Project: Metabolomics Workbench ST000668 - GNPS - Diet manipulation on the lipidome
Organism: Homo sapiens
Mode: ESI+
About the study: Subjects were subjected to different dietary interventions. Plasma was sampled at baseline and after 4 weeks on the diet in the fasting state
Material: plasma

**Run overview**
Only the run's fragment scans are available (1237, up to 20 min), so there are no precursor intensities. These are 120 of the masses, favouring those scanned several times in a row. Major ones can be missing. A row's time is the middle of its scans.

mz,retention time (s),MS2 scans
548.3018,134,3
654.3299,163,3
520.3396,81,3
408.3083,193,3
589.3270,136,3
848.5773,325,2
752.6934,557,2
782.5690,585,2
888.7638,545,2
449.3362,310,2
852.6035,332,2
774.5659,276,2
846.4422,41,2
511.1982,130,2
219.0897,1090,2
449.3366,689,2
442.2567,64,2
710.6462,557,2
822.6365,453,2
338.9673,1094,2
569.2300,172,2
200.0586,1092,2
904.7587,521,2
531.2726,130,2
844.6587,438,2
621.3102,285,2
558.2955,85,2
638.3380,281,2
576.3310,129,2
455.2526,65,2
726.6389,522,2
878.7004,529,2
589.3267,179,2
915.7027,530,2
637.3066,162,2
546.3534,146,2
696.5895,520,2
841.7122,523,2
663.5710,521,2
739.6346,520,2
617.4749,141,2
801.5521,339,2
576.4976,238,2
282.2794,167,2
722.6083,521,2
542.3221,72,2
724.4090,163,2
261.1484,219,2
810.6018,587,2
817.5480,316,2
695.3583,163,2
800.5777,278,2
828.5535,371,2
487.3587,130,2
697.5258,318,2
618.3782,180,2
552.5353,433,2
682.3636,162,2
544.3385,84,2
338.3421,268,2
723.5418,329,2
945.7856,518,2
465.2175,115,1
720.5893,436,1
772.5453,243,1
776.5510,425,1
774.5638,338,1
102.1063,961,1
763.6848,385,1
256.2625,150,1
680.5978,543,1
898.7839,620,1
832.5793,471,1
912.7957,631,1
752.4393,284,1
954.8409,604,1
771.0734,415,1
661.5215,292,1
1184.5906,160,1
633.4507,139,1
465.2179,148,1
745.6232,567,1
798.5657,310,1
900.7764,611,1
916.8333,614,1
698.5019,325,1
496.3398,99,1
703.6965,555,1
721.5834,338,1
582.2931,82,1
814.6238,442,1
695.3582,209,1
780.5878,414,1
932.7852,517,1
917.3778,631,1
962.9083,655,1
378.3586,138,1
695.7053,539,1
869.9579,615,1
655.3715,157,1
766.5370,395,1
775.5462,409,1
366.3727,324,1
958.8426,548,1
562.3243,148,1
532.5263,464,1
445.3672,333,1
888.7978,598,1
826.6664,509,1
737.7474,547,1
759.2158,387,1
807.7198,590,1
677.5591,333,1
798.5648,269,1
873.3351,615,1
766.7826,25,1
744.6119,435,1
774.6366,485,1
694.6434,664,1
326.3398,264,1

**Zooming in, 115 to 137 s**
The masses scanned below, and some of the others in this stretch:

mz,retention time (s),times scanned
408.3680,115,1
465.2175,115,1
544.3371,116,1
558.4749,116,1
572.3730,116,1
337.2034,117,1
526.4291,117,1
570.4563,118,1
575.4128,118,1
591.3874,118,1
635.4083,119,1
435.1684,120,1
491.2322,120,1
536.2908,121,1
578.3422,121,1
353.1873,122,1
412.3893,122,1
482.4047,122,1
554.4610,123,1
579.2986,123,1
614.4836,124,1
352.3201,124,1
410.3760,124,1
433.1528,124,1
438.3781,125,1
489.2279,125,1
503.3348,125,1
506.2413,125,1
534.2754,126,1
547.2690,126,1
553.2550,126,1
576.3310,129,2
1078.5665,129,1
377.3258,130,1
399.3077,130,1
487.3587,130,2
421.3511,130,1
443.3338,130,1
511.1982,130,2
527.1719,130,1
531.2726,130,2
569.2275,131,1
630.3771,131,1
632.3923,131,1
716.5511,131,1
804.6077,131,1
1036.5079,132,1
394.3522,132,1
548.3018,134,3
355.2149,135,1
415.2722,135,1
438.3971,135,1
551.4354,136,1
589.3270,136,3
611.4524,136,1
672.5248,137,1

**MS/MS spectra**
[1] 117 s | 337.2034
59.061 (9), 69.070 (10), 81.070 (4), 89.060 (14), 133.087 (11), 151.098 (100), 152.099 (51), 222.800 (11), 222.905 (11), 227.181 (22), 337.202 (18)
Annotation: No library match. Formula: undetermined. By mass alone: 89.060 C4H9O2+, 69.070 C5H9+, 59.061 C2H7N2+.

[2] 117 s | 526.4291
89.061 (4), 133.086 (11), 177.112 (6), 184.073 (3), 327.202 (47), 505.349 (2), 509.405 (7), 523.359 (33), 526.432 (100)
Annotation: C27H60NO8+; most likely C27H56O8 as [M+NH4]+. No structure assigned.
Peaks: 526.432 = C27H60NO8+ (precursor); 509.405 = C27H57O8+; 327.202 = C14H31O8+

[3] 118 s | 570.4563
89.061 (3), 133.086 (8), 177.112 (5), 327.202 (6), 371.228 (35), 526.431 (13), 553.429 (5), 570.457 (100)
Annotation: C29H64NO9+; most likely C29H60O9 as [M+NH4]+. No structure assigned.
Structure candidates for C29H60O9 [M+NH4]+, most likely first: CCCCCCCCCCCC(C)OCCOCCOCCOCCOCCOCCOCCOCCO 0.23; CCCCCCCCCCCCCOCCOCCOCCOCCOCCOCCOCCOCCO 0.06; CCCCCCC(CCCCCC)OCCOCCOCCOCCOCCOCCOCCOCCO (in silico) 0.03; other 0.68
Peaks: 570.457 = C29H64NO9+ (precursor); 553.429 = C29H61O9+; 371.228 = C16H35O9+; 327.202 = C14H31O8+; 177.112 = C8H17O4+; 133.086 = C6H13O3+

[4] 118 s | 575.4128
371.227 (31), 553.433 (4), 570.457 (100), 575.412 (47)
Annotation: Comes out with scan 3, and the two masses fit one molecule, C29H60O9, as [M+NH4]+ there and [M+Na]+ here. So this ion is probably C29H60NaO9+.

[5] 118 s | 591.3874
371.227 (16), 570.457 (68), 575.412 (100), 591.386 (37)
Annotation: Comes out with scan 3, and together they fit one molecule, C29H60O9, as [M+NH4]+ there and [M+K]+ here. That would make the ion C29H60KO9+.

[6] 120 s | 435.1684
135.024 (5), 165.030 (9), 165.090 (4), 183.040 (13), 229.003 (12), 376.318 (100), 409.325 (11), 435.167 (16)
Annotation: Ion formula probably C19H33O7P2+. This scan alone may not settle the call. Much of the strong signal is not assigned to this ion.

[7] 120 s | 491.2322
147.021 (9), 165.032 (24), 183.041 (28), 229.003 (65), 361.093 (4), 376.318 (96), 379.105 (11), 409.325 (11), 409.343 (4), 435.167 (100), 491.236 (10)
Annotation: Ion formula probably C23H41O7P2+.
Peaks: 491.236 = C23H41O7P2+ (precursor); 435.167 = C19H33O7P2+; 379.105 = C15H25O7P2+; 229.003 = C5H11O6P2+; 165.032 = C5H10O4P+; 147.021 = C5H8O3P+

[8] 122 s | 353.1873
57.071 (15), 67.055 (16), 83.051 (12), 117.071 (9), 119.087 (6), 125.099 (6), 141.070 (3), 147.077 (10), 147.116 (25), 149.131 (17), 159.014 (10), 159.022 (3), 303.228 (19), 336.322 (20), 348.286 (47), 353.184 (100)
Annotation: Ion formula probably C21H25N2O3+. This scan alone may not settle the call.

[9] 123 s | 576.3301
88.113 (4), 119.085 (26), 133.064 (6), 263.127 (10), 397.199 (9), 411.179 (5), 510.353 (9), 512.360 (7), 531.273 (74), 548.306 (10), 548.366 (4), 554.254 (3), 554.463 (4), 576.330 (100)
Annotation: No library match. Ranked ion formulas (unconfirmed): C28H51NO9P+ 0.57. The first would be C28H50NO9P as [M+H]+. If C28H51NO9P+: fragments: 531.273 C26H44O9P+, 411.179 C17H32O9P+, 397.199 C17H34O8P+, 263.127 C15H19O4+, 133.064 C9H9O+, 119.085 C9H11+, 88.113 C5H14N+. Losses from the precursor: C2H7N to 531.273.

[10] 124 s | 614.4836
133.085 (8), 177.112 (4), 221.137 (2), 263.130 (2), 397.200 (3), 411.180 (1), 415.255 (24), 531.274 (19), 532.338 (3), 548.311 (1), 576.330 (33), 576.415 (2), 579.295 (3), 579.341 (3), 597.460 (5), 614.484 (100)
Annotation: C31H68NO10+; most likely C31H64O10 as [M+NH4]+. No structure assigned.

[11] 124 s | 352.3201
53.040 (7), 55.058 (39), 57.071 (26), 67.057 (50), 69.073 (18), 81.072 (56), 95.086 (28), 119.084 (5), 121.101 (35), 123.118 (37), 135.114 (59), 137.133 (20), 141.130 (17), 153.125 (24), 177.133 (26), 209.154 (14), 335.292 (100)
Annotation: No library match. Formula: undetermined. By mass alone: 137.133 C10H17+, 121.101 C9H13+, 95.086 C7H11+, 53.040 C4H5+.

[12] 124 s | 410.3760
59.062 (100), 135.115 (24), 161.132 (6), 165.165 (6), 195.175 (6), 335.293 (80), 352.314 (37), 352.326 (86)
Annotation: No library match. Formula: undetermined. By mass alone: 165.165 C12H21+, 161.132 C12H17+.

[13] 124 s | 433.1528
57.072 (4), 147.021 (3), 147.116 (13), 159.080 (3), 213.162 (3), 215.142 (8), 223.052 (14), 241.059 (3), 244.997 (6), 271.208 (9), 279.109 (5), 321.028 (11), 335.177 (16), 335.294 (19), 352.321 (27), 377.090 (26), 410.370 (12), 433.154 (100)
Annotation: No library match. Formula: undetermined. Losses from the precursor: C4H8 to 377.090, H3PO4 to 335.177. By mass alone: 147.116 C11H15+.

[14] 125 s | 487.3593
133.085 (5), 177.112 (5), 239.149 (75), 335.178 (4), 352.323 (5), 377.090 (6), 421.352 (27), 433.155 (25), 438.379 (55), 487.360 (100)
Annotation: C25H52NaO7+; most likely C25H52O7 as [M+Na]+. No structure assigned. Another ion of the same compound would help confirm this.
Peaks: 487.360 = C25H52NaO7+ (precursor); 421.352 = C23H49O6+; 239.149 = C10H23O6+

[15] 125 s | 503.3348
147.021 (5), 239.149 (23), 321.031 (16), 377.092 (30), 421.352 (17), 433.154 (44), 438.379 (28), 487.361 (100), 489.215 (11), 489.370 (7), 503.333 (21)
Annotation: Elutes with scan 14, and together they fit one molecule, C25H52O7, as [M+Na]+ there and [M+K]+ here. So this ion is probably C25H52KO7+.

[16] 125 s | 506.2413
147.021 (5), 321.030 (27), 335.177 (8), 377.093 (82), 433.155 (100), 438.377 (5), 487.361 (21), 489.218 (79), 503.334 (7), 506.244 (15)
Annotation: C23H42NO7P2+; most likely C23H38O7P2 as [M+NH4]+. No structure assigned.
Structure candidates for C23H38O7P2 [M+NH4]+, most likely first: CC(C)(C)c1cc(C(C)(C)C)c(OP2OCC3(CO2)COP(=O)(O)OC3)c(C(C)(C)C)c1 (in silico) 0.18; other 0.82
Peaks: 506.244 = C23H42NO7P2+ (precursor); 489.218 = C23H39O7P2+; 433.155 = C19H31O7P2+; 377.093 = C15H23O7P2+; 335.177 = C19H28O3P+; 321.030 = C11H15O7P2+; 147.021 = C5H8O3P+

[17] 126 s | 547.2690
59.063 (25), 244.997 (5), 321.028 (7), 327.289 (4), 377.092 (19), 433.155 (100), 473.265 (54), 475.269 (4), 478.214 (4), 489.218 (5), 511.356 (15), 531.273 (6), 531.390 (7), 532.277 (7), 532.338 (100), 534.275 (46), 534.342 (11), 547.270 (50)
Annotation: Ion formula probably C25H45N2O7P2+. Another ion of the same compound would help confirm this.

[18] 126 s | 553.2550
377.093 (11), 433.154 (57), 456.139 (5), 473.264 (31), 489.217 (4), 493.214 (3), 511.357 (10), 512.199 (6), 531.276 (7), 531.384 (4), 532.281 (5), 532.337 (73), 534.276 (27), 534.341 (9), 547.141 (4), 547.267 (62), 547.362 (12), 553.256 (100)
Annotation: Ion formula probably C33H38NaO6+. Another ion of the same compound would help confirm this. Much of the strong signal is not assigned to this ion.

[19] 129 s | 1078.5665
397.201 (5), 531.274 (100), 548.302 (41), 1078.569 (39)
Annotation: Ion formula probably C66H80NO12+. Another ion of the same compound would help confirm this. Much of the strong signal is not assigned to this ion.

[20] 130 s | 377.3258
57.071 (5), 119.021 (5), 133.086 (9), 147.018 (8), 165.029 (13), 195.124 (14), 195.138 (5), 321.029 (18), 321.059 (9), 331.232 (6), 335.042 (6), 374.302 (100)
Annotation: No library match. Ranked ion formulas (unconfirmed): C21H45O5+ 0.61. The first would be C21H44O5 as [M+H]+. If C21H45O5+: assigned product ions: 195.138 C12H19O2+, 195.124 C8H19O5+, 57.071 C4H9+.

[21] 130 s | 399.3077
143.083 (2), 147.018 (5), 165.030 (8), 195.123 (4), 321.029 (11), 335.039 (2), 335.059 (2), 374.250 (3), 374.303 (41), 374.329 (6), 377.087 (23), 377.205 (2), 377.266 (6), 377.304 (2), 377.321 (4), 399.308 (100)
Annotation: Ion formula probably C21H44NaO5+. This scan alone may not settle the call.

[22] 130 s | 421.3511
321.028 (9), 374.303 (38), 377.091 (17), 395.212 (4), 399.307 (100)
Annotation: Ion formula probably C23H49O6+. This scan alone may not settle the call. Much of the strong signal is not assigned to this ion.

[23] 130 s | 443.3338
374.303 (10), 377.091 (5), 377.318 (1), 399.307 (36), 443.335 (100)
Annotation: C23H48NaO6+; most likely C23H48O6 as [M+Na]+. No structure assigned. Class: Organooxygen compounds. Another ion of the same compound would help confirm this.
Peaks: 443.335 = C23H48NaO6+ (precursor); 399.307 = C21H44NaO5+

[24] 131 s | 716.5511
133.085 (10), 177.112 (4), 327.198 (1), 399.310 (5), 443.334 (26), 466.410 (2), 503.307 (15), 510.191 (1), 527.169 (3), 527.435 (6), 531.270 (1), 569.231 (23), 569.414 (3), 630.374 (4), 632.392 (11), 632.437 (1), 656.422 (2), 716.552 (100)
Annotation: Ion formula probably C36H78NO12+. This scan alone may not settle the call.

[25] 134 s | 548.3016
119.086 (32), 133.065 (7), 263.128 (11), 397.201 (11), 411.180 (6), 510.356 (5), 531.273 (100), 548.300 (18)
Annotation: C33H42NO6+; most likely C33H38O6 as [M+NH4]+. No structure assigned.
Peaks: 548.300 = C33H42NO6+ (precursor); 531.273 = C33H39O6+; 411.180 = C24H27O6+; 397.201 = C24H29O5+; 263.128 = C15H19O4+; 133.065 = C9H9O+; 119.086 = C9H11+

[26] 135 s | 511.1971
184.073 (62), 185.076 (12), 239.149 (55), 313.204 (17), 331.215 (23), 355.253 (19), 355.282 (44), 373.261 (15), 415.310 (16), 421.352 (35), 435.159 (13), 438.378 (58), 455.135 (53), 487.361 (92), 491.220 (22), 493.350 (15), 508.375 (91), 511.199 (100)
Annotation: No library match. Formula: undetermined. Losses from the precursor: C4H8 to 455.135.

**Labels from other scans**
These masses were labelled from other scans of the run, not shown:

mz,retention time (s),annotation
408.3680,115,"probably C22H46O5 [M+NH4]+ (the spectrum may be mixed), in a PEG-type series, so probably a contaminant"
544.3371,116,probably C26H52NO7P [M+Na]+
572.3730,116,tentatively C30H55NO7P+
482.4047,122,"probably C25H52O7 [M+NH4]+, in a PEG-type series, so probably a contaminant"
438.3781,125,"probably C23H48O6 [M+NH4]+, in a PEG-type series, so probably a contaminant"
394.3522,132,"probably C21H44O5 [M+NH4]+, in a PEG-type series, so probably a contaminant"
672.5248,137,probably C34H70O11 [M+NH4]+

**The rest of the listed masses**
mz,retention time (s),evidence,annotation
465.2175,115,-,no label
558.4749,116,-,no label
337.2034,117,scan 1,no label
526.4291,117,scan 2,"probably C27H56O8 [M+NH4]+, in a PEG-type series, so probably a contaminant"
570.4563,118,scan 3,"probably C29H60O9 [M+NH4]+, in a PEG-type series, so probably a contaminant"
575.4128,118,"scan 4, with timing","probably [M+Na]+ of the molecule that gives 570.4563 (C29H60O9), in a PEG-type series, so probably a contaminant"
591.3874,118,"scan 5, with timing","probably [M+K]+ of the molecule that gives 570.4563 (C29H60O9), in a PEG-type series, so probably a contaminant"
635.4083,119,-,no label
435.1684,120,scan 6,tentatively C19H33O7P2+ (the spectrum may be mixed)
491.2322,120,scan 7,tentatively C23H41O7P2+
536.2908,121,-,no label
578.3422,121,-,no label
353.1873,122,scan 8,tentatively C21H25N2O3+
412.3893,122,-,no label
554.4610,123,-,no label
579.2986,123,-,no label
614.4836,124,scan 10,"probably C31H64O10 [M+NH4]+, in a PEG-type series, so probably a contaminant"
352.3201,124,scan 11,no label
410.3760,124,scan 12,no label
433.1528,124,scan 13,no label
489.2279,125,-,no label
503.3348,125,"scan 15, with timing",probably [M+K]+ of the molecule that gives 487.3587 (C25H52O7)
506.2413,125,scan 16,probably C23H38O7P2 [M+NH4]+
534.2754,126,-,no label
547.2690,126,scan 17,tentatively C25H45N2O7P2+
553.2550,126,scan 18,tentatively C33H38NaO6+ (the spectrum may be mixed)
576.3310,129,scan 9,no label
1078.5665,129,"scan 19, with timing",probably [2M+NH4]+ of the molecule that gives 548.3018 (C33H38O6)
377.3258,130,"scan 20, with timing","probably [M+H]+ of the molecule that gives 394.3522 (C21H44O5), in a PEG-type series, so probably a contaminant"
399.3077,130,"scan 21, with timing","probably [M+Na]+ of the molecule that gives 394.3522 (C21H44O5), in a PEG-type series, so probably a contaminant"
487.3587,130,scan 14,probably C25H52O7 [M+Na]+
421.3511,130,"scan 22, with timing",probably [M+H]+ of the molecule that gives 443.3338 (C23H48O6)
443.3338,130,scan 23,probably C23H48O6 [M+Na]+
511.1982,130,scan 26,no label
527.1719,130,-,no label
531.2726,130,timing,probably [M+H]+ of the molecule that gives 548.3018 (C33H38O6)
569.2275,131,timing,probably [M+K]+ of the molecule that gives 548.3018 (C33H38O6)
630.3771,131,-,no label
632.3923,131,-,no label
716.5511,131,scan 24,tentatively C36H78NO12+
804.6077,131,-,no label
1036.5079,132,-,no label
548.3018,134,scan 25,probably C33H38O6 [M+NH4]+
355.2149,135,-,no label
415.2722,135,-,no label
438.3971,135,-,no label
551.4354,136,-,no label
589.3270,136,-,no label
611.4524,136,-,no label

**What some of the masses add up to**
- At 118 s, 3 masses probably come from one molecule, C29H60O9, in a PEG-type series, so probably a contaminant: 570.4563 [M+NH4]+, 575.4128 [M+Na]+ and 591.3874 [M+K]+.
- At 130 s, 2 masses probably come from one molecule, C25H52O7: 487.3587 [M+Na]+ and 503.3348 [M+K]+.
- At 130 s, 2 masses probably come from one molecule, C23H48O6: 443.3338 [M+Na]+ and 421.3511 [M+H]+.
- At 132 s, 3 masses probably come from one molecule, C21H44O5, in a PEG-type series, so probably a contaminant: 394.3522 [M+NH4]+, 377.3258 [M+H]+ and 399.3077 [M+Na]+.
- At 134 s, 4 masses probably come from one molecule, C33H38O6: 548.3018 [M+NH4]+, 531.2726 [M+H]+, 569.2275 [M+K]+ and 1078.5665 [2M+NH4]+.